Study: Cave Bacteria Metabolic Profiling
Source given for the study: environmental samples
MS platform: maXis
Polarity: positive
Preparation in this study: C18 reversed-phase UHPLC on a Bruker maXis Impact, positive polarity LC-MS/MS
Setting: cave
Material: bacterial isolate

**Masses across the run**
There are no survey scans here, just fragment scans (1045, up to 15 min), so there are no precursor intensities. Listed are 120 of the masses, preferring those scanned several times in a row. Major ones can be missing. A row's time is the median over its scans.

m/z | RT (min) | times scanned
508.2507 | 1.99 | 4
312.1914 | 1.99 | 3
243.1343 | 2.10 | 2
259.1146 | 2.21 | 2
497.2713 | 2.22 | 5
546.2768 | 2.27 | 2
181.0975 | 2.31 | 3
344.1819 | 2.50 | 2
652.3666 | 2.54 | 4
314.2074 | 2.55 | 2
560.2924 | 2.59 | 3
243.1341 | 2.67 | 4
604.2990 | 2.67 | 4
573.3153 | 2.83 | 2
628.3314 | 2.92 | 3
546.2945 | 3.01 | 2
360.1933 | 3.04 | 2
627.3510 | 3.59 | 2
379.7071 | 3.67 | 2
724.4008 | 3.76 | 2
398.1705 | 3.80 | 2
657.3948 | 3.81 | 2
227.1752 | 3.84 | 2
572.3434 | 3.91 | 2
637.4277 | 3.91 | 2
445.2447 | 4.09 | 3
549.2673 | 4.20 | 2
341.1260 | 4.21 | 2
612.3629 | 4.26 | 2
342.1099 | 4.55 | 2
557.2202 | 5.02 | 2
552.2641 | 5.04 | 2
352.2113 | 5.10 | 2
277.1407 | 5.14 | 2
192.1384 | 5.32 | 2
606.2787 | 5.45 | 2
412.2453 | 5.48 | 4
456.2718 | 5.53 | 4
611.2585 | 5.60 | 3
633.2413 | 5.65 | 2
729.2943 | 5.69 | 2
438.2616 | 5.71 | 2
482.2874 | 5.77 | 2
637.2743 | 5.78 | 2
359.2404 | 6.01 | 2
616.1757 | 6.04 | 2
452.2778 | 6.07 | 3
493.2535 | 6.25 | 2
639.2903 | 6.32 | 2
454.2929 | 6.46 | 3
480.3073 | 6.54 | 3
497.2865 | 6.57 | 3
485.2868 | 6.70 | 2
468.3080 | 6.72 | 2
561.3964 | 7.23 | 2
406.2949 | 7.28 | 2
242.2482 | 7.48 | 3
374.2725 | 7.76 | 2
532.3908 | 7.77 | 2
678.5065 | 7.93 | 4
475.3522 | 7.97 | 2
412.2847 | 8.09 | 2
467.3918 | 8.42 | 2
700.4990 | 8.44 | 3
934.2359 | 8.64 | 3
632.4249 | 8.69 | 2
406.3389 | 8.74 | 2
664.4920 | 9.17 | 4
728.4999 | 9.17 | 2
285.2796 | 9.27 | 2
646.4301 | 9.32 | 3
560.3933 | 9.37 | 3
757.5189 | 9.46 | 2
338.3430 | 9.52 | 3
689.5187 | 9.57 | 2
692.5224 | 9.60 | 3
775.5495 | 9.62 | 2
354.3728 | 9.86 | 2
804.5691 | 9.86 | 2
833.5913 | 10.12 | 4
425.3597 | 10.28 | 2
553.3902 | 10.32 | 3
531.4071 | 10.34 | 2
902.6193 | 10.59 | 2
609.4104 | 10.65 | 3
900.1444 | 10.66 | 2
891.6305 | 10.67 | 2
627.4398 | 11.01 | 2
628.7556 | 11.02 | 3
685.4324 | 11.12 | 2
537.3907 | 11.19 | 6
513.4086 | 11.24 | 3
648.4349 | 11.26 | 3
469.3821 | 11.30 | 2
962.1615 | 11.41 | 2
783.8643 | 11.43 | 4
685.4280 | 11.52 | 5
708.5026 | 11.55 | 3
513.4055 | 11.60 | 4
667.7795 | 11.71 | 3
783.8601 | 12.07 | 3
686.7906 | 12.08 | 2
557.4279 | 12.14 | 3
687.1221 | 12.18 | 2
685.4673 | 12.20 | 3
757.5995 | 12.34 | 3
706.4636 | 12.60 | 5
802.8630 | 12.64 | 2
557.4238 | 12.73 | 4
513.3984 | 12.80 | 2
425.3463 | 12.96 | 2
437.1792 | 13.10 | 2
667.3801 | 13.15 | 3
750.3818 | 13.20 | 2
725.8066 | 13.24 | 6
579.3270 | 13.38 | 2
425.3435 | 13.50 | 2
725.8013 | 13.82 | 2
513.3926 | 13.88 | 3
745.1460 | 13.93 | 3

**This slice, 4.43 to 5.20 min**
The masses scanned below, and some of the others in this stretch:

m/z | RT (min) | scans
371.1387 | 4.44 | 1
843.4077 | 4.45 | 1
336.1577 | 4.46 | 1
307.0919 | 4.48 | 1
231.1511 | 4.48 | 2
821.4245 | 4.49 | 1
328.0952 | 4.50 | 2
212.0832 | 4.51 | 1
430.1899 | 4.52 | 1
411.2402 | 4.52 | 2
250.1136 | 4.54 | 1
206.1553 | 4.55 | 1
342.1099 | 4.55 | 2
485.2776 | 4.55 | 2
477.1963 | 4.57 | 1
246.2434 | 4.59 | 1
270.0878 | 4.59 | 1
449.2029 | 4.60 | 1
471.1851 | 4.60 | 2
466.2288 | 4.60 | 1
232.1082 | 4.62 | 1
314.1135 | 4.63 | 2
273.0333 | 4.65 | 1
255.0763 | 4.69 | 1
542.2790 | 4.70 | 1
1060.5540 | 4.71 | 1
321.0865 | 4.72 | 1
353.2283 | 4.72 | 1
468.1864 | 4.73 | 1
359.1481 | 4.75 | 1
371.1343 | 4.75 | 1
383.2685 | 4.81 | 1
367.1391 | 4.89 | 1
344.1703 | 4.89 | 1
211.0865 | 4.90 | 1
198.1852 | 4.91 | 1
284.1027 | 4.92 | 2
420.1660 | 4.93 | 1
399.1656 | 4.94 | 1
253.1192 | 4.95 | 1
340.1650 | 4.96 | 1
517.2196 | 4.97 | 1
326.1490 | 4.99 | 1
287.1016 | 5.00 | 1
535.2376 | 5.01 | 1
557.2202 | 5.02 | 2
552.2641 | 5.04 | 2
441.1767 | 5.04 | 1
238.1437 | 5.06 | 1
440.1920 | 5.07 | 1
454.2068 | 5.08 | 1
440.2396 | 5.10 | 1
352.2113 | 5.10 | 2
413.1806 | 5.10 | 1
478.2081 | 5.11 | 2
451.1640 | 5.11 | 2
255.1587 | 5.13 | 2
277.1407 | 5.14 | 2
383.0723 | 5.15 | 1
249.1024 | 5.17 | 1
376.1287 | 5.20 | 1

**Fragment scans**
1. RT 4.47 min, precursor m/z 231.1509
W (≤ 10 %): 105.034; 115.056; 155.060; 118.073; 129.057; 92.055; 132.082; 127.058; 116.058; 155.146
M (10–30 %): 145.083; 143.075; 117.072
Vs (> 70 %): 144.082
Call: Ion formula probably C14H19N2O+. Likely class: Indoles and derivatives. A better scan would help confirm this.
Peak assignments: 105.034 C7H5O+ | 115.056 C9H7+ | 144.082 C10H10N+ (C4H9NO lost)

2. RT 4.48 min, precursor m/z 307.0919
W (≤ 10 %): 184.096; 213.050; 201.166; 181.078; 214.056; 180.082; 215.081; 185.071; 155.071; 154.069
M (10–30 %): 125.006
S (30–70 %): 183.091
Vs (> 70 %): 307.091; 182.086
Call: Ion formula probably C18H15N2OS+.
Peak assignments: 125.006 C6H5OS+ | 180.082 C13H10N+ | 185.071 C11H9N2O+ | 213.050 C12H9N2S+ (C6H6O lost) | 307.091 C18H15N2OS+ precursor

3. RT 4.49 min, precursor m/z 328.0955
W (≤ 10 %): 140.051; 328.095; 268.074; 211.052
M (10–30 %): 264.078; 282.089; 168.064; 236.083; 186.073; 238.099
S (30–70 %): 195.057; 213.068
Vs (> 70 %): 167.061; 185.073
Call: Likely formula C16H13N3O5 ([M+H]+, ion C16H14N3O5+). Likely class: Carboxylic acids and derivatives.
Peak assignments: 140.051 C10H6N+ | 167.061 C11H7N2+ | 185.073 C11H9N2O+ | 195.057 C12H7N2O+ | 211.052 C12H7N2O2+ | 213.068 C12H9N2O2+ | 236.083 C14H10N3O+ (C2H4O4 lost) | 238.099 C14H12N3O+ (C2H2O4 lost) | 264.078 C15H10N3O2+ (CH2O2 + H2O lost) | 268.074 C14H10N3O3+ (C2H4O2 lost) | 282.089 C15H12N3O3+ (CH2O2 lost) | 328.095 C16H14N3O5+ precursor
Candidates for C16H13N3O5 [M+H]+, with the chance of each: O=C(O)CC(NC(=O)c1nccc2c1[nH]c1ccccc12)C(=O)O (in silico) (0.14) | O=C(O)CC(NC(=O)c1cc2c(cn1)[nH]c1ccccc12)C(=O)O (in silico) (0.07) | other (0.79)

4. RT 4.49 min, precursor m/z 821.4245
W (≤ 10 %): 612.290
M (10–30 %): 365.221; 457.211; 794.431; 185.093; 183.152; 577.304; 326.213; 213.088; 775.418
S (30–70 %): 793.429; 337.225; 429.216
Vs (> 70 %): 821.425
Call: Likely formula C41H56N8O10 ([M+H]+, ion C41H57N8O10+).
Peak assignments: 185.093 C8H13N2O3+ | 775.418 C40H55N8O8+ (CH2O2 lost) | 793.429 C40H57N8O9+ (CO lost) | 821.425 C41H57N8O10+ precursor

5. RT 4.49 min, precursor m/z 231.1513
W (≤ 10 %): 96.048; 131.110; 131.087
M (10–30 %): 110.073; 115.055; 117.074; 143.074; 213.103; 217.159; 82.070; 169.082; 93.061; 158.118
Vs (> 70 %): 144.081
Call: Ion formula probably C14H19N2O+. Likely class: Indoles and derivatives.
Peak assignments: 115.055 C9H7+ | 131.087 C10H11+ | 144.081 C10H10N+ (C4H9NO lost)
Candidates for C14H18N2O [M+H]+, with the chance of each: tryptamine-C4:0, CCCC(=O)NCCc1c[nH]c2ccccc12 (0.14) | N-[2-(1H-indol-3-yl)ethyl]-2-methylpropanamide, CC(C)C(=O)NCCc1c[nH]c2ccccc12 (0.08) | other (0.78)

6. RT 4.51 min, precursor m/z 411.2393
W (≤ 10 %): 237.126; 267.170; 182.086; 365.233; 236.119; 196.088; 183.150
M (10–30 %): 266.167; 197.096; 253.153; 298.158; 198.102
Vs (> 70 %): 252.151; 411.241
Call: Ranked ion formulas (unconfirmed): C23H31N4O3+, score 0.40. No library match.

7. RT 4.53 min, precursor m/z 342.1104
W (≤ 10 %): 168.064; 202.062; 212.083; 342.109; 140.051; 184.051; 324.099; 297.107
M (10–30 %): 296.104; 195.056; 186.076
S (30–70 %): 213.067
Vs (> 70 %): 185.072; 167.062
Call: Likely formula C17H15N3O5 ([M+H]+, ion C17H16N3O5+). Likely class: Carboxylic acids and derivatives.
Peak assignments: 140.051 C10H6N+ | 167.062 C11H7N2+ | 184.051 C10H6N3O+ | 185.072 C11H9N2O+ | 195.056 C12H7N2O+ | 202.062 C10H8N3O2+ | 212.083 C12H10N3O+ | 213.067 C12H9N2O2+ | 296.104 C16H14N3O3+ (CH2O2 lost) | 342.109 C17H16N3O5+ precursor
Candidates for C17H15N3O5 [M+H]+, with the chance of each: O=C(O)CCC(NC(=O)c1cc2c(cn1)[nH]c1ccccc12)C(=O)O (in silico) (0.12) | O=C(O)CCC(NC(=O)c1nccc2c1[nH]c1ccccc12)C(=O)O (in silico) (0.08) | other (0.80)

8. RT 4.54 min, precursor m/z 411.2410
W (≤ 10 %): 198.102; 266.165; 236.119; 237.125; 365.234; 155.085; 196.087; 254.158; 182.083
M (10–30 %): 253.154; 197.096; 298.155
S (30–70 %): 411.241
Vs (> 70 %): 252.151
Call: Ranked ion formulas (unconfirmed): C23H31N4O3+, score 0.18; C20H35N4O3S+, score 0.16. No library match.

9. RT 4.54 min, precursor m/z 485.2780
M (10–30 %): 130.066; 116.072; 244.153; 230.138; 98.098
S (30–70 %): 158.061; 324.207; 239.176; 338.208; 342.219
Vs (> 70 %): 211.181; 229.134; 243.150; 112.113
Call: Likely formula C26H36N4O5 ([M+H]+, ion C26H37N4O5+).
Peak assignments: 98.098 C6H12N+ | 112.113 C7H14N+ | 116.072 C5H10NO2+ | 130.066 C9H8N+ | 158.061 C10H8NO+ | 211.181 C12H23N2O+ | 229.134 C14H17N2O+ | 239.176 C13H23N2O2+ | 243.150 C15H19N2O+ | 324.207 C20H26N3O+

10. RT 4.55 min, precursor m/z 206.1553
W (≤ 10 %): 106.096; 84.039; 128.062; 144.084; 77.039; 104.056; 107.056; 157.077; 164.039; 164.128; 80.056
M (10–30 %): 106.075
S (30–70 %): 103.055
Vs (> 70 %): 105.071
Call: Ion formula C13H20NO+; adduct and structure open. A better scan would help confirm this.
Peak assignments: 103.055 C8H7+ | 105.071 C8H9+

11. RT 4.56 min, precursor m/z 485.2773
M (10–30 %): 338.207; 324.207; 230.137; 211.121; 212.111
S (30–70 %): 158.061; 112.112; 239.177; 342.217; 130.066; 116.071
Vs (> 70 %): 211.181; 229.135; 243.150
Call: Likely formula C26H36N4O5 ([M+H]+, ion C26H37N4O5+).
Peak assignments: 112.112 C7H14N+ | 116.071 C5H10NO2+ | 130.066 C9H8N+ | 158.061 C10H8NO+ | 211.181 C12H23N2O+ | 229.135 C14H17N2O+ | 243.150 C15H19N2O+ | 324.207 C20H26N3O+ | 342.217 C20H28N3O2+

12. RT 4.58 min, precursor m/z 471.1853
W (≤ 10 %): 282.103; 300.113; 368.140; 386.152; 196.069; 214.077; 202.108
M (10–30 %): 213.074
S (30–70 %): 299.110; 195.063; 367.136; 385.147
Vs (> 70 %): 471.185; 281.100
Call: Likely CC(O)CC(=O)OC(C)CC(=O)OC(C)CC(=O)OC(C)CC(=O)OC(C)CC(=O)O (C20H32O11, [M+Na]+). Likely class: Carboxylic acids and derivatives.
Candidates for C20H32O11 [M+Na]+, with the chance of each: CC(O)CC(=O)OC(C)CC(=O)OC(C)CC(=O)OC(C)CC(=O)OC(C)CC(=O)O (0.78) | other (0.22)

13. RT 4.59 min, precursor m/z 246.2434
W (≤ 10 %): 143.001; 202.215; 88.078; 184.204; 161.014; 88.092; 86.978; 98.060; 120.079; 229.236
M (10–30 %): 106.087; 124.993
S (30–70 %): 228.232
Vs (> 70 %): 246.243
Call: Ion formula probably C14H32NO2+.

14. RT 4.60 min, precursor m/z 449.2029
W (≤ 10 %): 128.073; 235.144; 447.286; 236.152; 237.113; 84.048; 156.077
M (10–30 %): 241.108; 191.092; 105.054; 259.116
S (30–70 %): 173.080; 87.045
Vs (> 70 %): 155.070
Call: Appears at about the same time as scan 12, and together they fit one molecule, C20H32O11, as [M+Na]+ there and [M+H]+ here. So this ion is probably C20H33O11+.
Peak assignments: 87.045 C4H7O2+ | 105.054 C4H9O3+ | 155.070 C8H11O3+ | 173.080 C8H13O4+ | 191.092 C8H15O5+ | 237.113 C13H17O4+ | 241.108 C12H17O5+ | 259.116 C12H19O6+
Candidates for C20H32O11 [M+H]+, with the chance of each: CC(O)CC(=O)OC(C)CC(=O)OC(C)CC(=O)OC(C)CC(=O)OC(C)CC(=O)O (0.48) | CCC(O)C(=O)OC(CC)C(=O)OC(CC)C(=O)OC(CC)C(=O)OC(CC)C(=O)O (0.12) | other (0.40)

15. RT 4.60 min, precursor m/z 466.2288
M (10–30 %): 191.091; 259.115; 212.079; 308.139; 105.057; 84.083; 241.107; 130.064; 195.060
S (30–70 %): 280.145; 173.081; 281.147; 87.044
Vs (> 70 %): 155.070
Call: Elutes with scan 12, and the two masses fit one molecule, C20H32O11, as [M+Na]+ there and [M+NH4]+ here. That would make the ion C20H36NO11+.
Peak assignments: 87.044 C4H7O2+ | 155.070 C8H11O3+ | 173.081 C8H13O4+ | 191.091 C8H15O5+ | 241.107 C12H17O5+ | 259.115 C12H19O6+

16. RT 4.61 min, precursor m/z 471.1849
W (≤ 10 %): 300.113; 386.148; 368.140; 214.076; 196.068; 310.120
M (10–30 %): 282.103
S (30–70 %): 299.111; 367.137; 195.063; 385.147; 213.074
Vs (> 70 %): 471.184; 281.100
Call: Likely CC(O)CC(=O)OC(C)CC(=O)OC(C)CC(=O)OC(C)CC(=O)OC(C)CC(=O)O (C20H32O11, [M+Na]+). Likely class: Carboxylic acids and derivatives.
Candidates for C20H32O11 [M+Na]+, with the chance of each: CC(O)CC(=O)OC(C)CC(=O)OC(C)CC(=O)OC(C)CC(=O)OC(C)CC(=O)O (0.77) | other (0.23)

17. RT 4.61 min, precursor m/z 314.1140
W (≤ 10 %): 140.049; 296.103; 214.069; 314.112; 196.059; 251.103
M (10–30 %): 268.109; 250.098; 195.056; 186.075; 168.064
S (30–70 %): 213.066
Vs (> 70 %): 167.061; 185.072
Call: Tentatively CC(O)C(NC(=O)c1cc2c(cn1)[nH]c1ccccc12)C(=O)O (C16H15N3O4, [M+H]+).
Peak assignments: 140.049 C10H6N+ | 167.061 C11H7N2+ | 185.072 C11H9N2O+ | 195.056 C12H7N2O+ | 213.066 C12H9N2O2+ | 250.098 C15H12N3O+ (CH2O2 + H2O lost) | 268.109 C15H14N3O2+ (CH2O2 lost) | 314.112 C16H16N3O4+ precursor
Candidates for C16H15N3O4 [M+H]+, with the chance of each: CC(O)C(NC(=O)c1cc2c(cn1)[nH]c1ccccc12)C(=O)O (0.61) | CC(O)C(NC(=O)c1nccc2c1[nH]c1ccccc12)C(=O)O (in silico) (0.04) | other (0.35)

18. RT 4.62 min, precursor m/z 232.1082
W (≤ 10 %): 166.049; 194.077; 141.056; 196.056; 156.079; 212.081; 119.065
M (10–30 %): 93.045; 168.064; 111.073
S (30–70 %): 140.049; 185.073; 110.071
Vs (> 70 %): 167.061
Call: Ranked ion formulas (unconfirmed): C12H14N3O2+, score 0.69. Top candidate: [M+H]+ of C12H13N3O2. Under C12H14N3O2+: assigned ions: 185.073 C11H9N2O+, 167.061 C11H7N2+, 156.079 C6H10N3O2+, 140.049 C10H6N+, 110.071 C5H8N3+, 93.045 C5H5N2+. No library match.

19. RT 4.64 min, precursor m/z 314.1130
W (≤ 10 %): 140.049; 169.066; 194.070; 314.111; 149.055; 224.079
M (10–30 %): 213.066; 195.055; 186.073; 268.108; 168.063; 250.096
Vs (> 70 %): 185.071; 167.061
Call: Tentatively CC(O)C(NC(=O)c1cc2c(cn1)[nH]c1ccccc12)C(=O)O (C16H15N3O4, [M+H]+).
Peak assignments: 140.049 C10H6N+ | 167.061 C11H7N2+ | 185.071 C11H9N2O+ | 195.055 C12H7N2O+ | 213.066 C12H9N2O2+ | 250.096 C15H12N3O+ (CH2O2 + H2O lost) | 268.108 C15H14N3O2+ (CH2O2 lost) | 314.111 C16H16N3O4+ precursor
Candidates for C16H15N3O4 [M+H]+, with the chance of each: CC(O)C(NC(=O)c1cc2c(cn1)[nH]c1ccccc12)C(=O)O (0.60) | CC(O)C(NC(=O)c1nccc2c1[nH]c1ccccc12)C(=O)O (in silico) (0.04) | other (0.36)

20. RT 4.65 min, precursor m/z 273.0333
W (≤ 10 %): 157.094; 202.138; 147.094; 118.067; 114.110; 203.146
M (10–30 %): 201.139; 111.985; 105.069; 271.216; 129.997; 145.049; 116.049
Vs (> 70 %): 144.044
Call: Ion formula probably C13H9N2O3S+. Likely class: Indoles and derivatives.
Peak assignments: 111.985 C4H2NOS+ | 116.049 C8H6N+ | 129.997 C4H4NO2S+ | 144.044 C9H6NO+
Candidates for C13H8N2O3S [M+H]+, with the chance of each: Indolokine A5, O=C(O)c1csc(C(=O)c2c[nH]c3ccccc23)n1 (0.43) | 1H-indole-3-carbonyl 1,3-thiazole-4-carboxylate, O=C(OC(=O)c1c[nH]c2ccccc12)c1cscn1 (0.07) | other (0.50)

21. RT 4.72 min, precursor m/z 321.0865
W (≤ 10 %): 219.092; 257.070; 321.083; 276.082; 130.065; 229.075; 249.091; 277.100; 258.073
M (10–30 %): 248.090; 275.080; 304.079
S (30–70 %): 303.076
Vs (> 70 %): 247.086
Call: Likely formula C18H12N2O4 ([M+H]+, ion C18H13N2O4+).
Peak assignments: 219.092 C15H11N2+ | 247.086 C16H11N2O+ (C2H2O3 lost) | 257.070 C17H9N2O+ (CH2O2 + H2O lost) | 275.080 C17H11N2O2+ (CH2O2 lost) | 303.076 C18H11N2O3+ (H2O lost) | 321.083 C18H13N2O4+ precursor

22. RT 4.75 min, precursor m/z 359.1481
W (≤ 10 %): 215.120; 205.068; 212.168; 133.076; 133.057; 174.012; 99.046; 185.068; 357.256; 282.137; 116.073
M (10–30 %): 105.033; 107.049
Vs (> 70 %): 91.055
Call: Likely formula C20H22O6 ([M+H]+, ion C20H23O6+).
Peak assignments: 91.055 C7H7+ | 105.033 C7H5O+ | 107.049 C7H7O+

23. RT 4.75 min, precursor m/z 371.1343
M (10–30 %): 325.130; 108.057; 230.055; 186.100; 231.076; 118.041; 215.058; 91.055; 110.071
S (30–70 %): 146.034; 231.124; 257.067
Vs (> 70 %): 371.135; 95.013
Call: Losses from the precursor: CH2O2 to 325.130. Ranked ion formulas (unconfirmed): C18H19N4O5+, score 0.40. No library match.

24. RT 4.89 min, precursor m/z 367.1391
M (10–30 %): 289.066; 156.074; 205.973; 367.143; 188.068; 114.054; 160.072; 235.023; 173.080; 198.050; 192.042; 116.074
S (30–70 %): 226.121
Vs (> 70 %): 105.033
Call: Losses from the precursor: C2H8NO4P to 226.121. No confident formula. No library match.

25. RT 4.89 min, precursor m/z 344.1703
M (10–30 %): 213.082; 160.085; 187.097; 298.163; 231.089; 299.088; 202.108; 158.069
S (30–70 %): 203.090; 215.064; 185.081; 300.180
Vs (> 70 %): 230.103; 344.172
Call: Losses from the precursor: CO2 to 300.180, CH2O2 to 298.163. No confident formula. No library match.

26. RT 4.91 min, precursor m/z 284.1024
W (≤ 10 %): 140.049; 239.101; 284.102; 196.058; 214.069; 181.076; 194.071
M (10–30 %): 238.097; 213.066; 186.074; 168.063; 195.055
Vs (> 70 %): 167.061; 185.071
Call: Tentatively 2-(9H-pyrido[3,4-b]indole-3-carbonylamino)propanoic acid, CC(NC(=O)c1cc2c(cn1)[nH]c1ccccc12)C(=O)O (C15H13N3O3, [M+H]+). Likely class: Indoles and derivatives.
Peak assignments: 140.049 C10H6N+ | 167.061 C11H7N2+ | 185.071 C11H9N2O+ (C4H5NO2 lost) | 195.055 C12H7N2O+ (C3H7NO2 lost) | 213.066 C12H9N2O2+ (C3H5NO lost) | 238.097 C14H12N3O+ (CH2O2 lost) | 284.102 C15H14N3O3+ precursor
Candidates for C15H13N3O3 [M+H]+, with the chance of each: 2-(9H-pyrido[3,4-b]indole-3-carbonylamino)propanoic acid, CC(NC(=O)c1cc2c(cn1)[nH]c1ccccc12)C(=O)O (0.51) | CC(NC(=O)c1nccc2c1[nH]c1ccccc12)C(=O)O (in silico) (0.08) | other (0.41)

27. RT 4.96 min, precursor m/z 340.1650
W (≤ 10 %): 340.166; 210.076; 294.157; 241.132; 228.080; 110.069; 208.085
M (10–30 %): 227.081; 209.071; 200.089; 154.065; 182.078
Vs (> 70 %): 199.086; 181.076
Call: Likely formula C19H21N3O3 ([M+H]+, ion C19H22N3O3+). Likely class: Harmala alkaloids.
Peak assignments: 154.065 C11H8N+ | 181.076 C12H9N2+ | 199.086 C12H11N2O+ | 209.071 C13H9N2O+ | 227.081 C13H11N2O2+ | 294.157 C18H20N3O+ (CH2O2 lost) | 340.166 C19H22N3O3+ precursor
Candidates for C19H21N3O3 [M+H]+, with the chance of each: CCC(C)C(NC(=O)c1cc2c([nH]c3ccccc32)c(C)n1)C(=O)O (0.34) | Cc1nc(C(=O)NC(CC(C)C)C(=O)O)cc2c1[nH]c1ccccc12 (0.23) | other (0.43)

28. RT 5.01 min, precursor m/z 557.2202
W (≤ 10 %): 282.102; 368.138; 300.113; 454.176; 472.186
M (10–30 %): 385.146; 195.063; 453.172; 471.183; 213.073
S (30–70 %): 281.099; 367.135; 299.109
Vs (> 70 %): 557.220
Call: Likely CC(O)CC(=O)OC(C)CC(=O)OC(C)CC(=O)OC(C)CC(=O)OC(C)CC(=O)OC(C)CC(=O)O (C24H38O13, [M+Na]+). Likely class: Carboxylic acids and derivatives.
Peak assignments: 195.063 C8H12NaO4+ | 213.073 C8H14NaO5+ | 557.220 C24H38NaO13+ precursor
Candidates for C24H38O13 [M+Na]+, with the chance of each: CC(O)CC(=O)OC(C)CC(=O)OC(C)CC(=O)OC(C)CC(=O)OC(C)CC(=O)OC(C)CC(=O)O (0.79) | other (0.21)

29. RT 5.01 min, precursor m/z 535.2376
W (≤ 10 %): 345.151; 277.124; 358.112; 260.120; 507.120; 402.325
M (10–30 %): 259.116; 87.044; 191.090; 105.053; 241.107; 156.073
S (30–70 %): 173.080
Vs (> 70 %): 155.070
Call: Elutes with scan 28, and together they fit one molecule, C24H38O13, as [M+Na]+ there and [M+H]+ here. Tentatively CC(O)CC(=O)OC(C)CC(=O)OC(C)CC(=O)OC(C)CC(=O)OC(C)CC(=O)OC(C)CC(=O)O (C24H38O13, [M+H]+). Likely class: Carboxylic acids and derivatives.
Peak assignments: 87.044 C4H7O2+ | 105.053 C4H9O3+ | 155.070 C8H11O3+ | 173.080 C8H13O4+ | 191.090 C8H15O5+ | 241.107 C12H17O5+ | 259.116 C12H19O6+ | 277.124 C19H17O2+ | 345.151 C16H25O8+
Candidates for C24H38O13 [M+H]+, with the chance of each: CC(O)CC(=O)OC(C)CC(=O)OC(C)CC(=O)OC(C)CC(=O)OC(C)CC(=O)OC(C)CC(=O)O (0.68) | other (0.32)

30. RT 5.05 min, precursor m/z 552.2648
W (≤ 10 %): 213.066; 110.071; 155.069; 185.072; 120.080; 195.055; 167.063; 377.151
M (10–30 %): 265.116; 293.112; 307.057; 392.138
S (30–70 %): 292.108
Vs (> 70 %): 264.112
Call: Appears at about the same time as scan 28, and the two masses fit one molecule, C24H38O13, as [M+Na]+ there and [M+NH4]+ here. That would make the ion C24H42NO13+.
Peak assignments: 155.069 C8H11O3+ | 392.138 C12H26NO13+

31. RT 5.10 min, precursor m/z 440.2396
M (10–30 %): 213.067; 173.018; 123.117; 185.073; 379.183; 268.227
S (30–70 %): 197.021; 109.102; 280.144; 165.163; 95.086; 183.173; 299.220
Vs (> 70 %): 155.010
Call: A weak lead: PE 14:0, C19H38NO8P, [M+H]+.
Peak assignments: 95.086 C7H11+ | 109.102 C8H13+ | 123.117 C9H15+ | 155.010 C3H8O5P+ | 165.163 C12H21+ | 183.173 C12H23O+ | 197.021 C5H10O6P+ | 268.227 C16H30NO2+ | 299.220 C17H31O4+

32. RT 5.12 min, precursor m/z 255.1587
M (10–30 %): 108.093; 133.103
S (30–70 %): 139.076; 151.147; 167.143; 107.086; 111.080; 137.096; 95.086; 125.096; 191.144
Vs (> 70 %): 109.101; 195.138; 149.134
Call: Ion formula C14H23O4+; adduct and structure open.
Peak assignments: 95.086 C7H11+ | 107.086 C8H11+ | 109.101 C8H13+ | 111.080 C7H11O+ | 125.096 C8H13O+ | 133.103 C10H13+ | 137.096 C9H13O+ | 139.076 C8H11O2+ | 149.134 C11H17+ | 151.147 C11H19+ | 167.143 C11H19O+ (C3H4O3 lost) | 191.144 C13H19O+ (CH2O2 + H2O lost) | 195.138 C12H19O2+ (C2H4O2 lost)

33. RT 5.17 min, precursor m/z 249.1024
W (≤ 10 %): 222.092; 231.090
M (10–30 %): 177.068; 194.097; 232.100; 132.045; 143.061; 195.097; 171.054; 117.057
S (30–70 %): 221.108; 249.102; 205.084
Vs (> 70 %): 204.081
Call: Likely formula C16H12N2O ([M+H]+, ion C16H13N2O+).
Peak assignments: 132.045 C8H6NO+ | 143.061 C9H7N2+ | 171.054 C10H7N2O+ (C6H6 lost) | 177.068 C14H9+ (C2H4N2O lost) | 194.097 C14H12N+ (C2HNO lost) | 204.081 C15H10N+ (CH3NO lost) | 221.108 C15H13N2+ (CO lost) | 222.092 C15H12NO+ (HCN lost) | 231.090 C16H11N2+ (H2O lost) | 249.102 C16H13N2O+ precursor
Candidates for C16H12N2O [M+H]+, with the chance of each: 7,12-dihydro-5H-indolo[3,2-d][1]benzazepin-6-one, O=C1Cc2c([nH]c3ccccc23)-c2ccccc2N1 (0.33) | O=C1NCc2ccccc2-c2c1[nH]c1ccccc21 (0.06) | O=C1Cc2c(-c3ccccc3)[nH]c3cccc(c23)N1 (0.05) | 7,12-dihydro-5H-quinolino[3,2-c]quinolin-6-one, O=c1[nH]c2ccccc2c2c1Cc1ccccc1N2 (0.04) | other (0.52)

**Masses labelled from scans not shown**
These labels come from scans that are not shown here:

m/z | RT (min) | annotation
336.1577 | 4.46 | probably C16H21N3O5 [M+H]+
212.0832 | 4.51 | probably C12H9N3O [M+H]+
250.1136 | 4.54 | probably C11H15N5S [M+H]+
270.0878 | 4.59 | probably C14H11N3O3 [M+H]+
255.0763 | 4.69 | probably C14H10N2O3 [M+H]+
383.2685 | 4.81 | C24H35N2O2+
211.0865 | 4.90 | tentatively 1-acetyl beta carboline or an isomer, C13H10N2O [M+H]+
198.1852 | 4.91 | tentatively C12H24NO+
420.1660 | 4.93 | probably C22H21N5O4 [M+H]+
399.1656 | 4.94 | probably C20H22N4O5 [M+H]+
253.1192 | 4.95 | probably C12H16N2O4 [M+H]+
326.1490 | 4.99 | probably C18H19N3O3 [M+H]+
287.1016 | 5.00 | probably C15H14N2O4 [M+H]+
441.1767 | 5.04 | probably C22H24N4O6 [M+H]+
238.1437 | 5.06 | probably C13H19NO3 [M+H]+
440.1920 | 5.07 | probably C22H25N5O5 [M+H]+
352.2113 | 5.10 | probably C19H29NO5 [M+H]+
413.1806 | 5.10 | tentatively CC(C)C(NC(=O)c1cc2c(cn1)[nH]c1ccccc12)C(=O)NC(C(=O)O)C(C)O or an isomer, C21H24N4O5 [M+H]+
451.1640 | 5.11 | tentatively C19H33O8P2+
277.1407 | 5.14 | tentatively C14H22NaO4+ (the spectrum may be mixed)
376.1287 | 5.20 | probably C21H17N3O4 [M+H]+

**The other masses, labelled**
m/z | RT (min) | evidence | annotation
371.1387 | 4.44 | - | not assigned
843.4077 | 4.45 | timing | probably [M+Na]+ of the molecule that gives 821.4245 (C41H56N8O10)
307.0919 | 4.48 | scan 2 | tentatively C18H15N2OS+
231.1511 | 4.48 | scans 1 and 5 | tentatively C14H19N2O+
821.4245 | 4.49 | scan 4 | probably C41H56N8O10 [M+H]+
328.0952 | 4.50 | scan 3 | probably C16H13N3O5 [M+H]+
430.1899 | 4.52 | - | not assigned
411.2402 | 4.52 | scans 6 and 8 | not assigned
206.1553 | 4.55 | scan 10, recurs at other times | probably C13H20NO+ (perhaps background, or a peak's tail)
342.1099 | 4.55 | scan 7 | probably C17H15N3O5 [M+H]+
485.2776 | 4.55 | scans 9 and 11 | probably C26H36N4O5 [M+H]+
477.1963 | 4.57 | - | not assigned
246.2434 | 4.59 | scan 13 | tentatively C14H32NO2+
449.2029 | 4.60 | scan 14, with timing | probably [M+H]+ of the molecule that gives 471.1851 (C20H32O11)
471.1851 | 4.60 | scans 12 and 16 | likely CC(O)CC(=O)OC(C)CC(=O)OC(C)CC(=O)OC(C)CC(=O)OC(C)CC(=O)O, C20H32O11 [M+Na]+
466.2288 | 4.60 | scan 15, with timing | probably [M+NH4]+ of the molecule that gives 471.1851 (C20H32O11)
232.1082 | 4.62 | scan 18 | not assigned
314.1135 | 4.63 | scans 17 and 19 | tentatively CC(O)C(NC(=O)c1cc2c(cn1)[nH]c1ccccc12)C(=O)O, C16H15N3O4 [M+H]+
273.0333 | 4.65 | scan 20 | tentatively C13H9N2O3S+
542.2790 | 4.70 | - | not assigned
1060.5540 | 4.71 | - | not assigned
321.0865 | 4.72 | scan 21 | probably C18H12N2O4 [M+H]+
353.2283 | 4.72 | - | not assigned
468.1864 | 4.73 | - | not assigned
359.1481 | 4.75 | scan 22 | probably C20H22O6 [M+H]+
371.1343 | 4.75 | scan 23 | not assigned
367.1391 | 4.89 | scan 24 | not assigned
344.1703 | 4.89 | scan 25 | not assigned
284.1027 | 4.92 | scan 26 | tentatively 2-(9H-pyrido[3,4-b]indole-3-carbonylamino)propanoic acid, C15H13N3O3 [M+H]+
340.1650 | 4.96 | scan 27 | probably C19H21N3O3 [M+H]+
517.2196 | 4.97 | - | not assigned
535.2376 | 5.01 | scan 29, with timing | probably [M+H]+ of the molecule that gives 557.2202 (C24H38O13), usually a lab contaminant
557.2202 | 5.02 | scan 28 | likely CC(O)CC(=O)OC(C)CC(=O)OC(C)CC(=O)OC(C)CC(=O)OC(C)CC(=O)OC(C)CC(=O)O, C24H38O13 [M+Na]+, usually a lab contaminant
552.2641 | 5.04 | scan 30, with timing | probably [M+NH4]+ of the molecule that gives 557.2202 (C24H38O13), usually a lab contaminant
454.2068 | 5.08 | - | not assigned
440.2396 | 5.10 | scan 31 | tentatively PE 14:0, C19H38NO8P [M+H]+
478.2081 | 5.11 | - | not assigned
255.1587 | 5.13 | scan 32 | C14H23O4+
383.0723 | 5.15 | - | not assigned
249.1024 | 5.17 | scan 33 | probably C16H12N2O [M+H]+

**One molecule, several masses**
- At 4.49 min, 2 masses probably come from one molecule, C41H56N8O10: 821.4245 [M+H]+ and 843.4077 [M+Na]+.
- At 4.60 min, 3 masses probably come from one molecule, likely CC(O)CC(=O)OC(C)CC(=O)OC(C)CC(=O)OC(C)CC(=O)OC(C)CC(=O)O (C20H32O11): 471.1851 [M+Na]+, 449.2029 [M+H]+ and 466.2288 [M+NH4]+.
- At 5.02 min, 3 masses probably come from one molecule, likely CC(O)CC(=O)OC(C)CC(=O)OC(C)CC(=O)OC(C)CC(=O)OC(C)CC(=O)OC(C)CC(=O)O (C24H38O13), usually a lab contaminant: 557.2202 [M+Na]+, 535.2376 [M+H]+ and 552.2641 [M+NH4]+.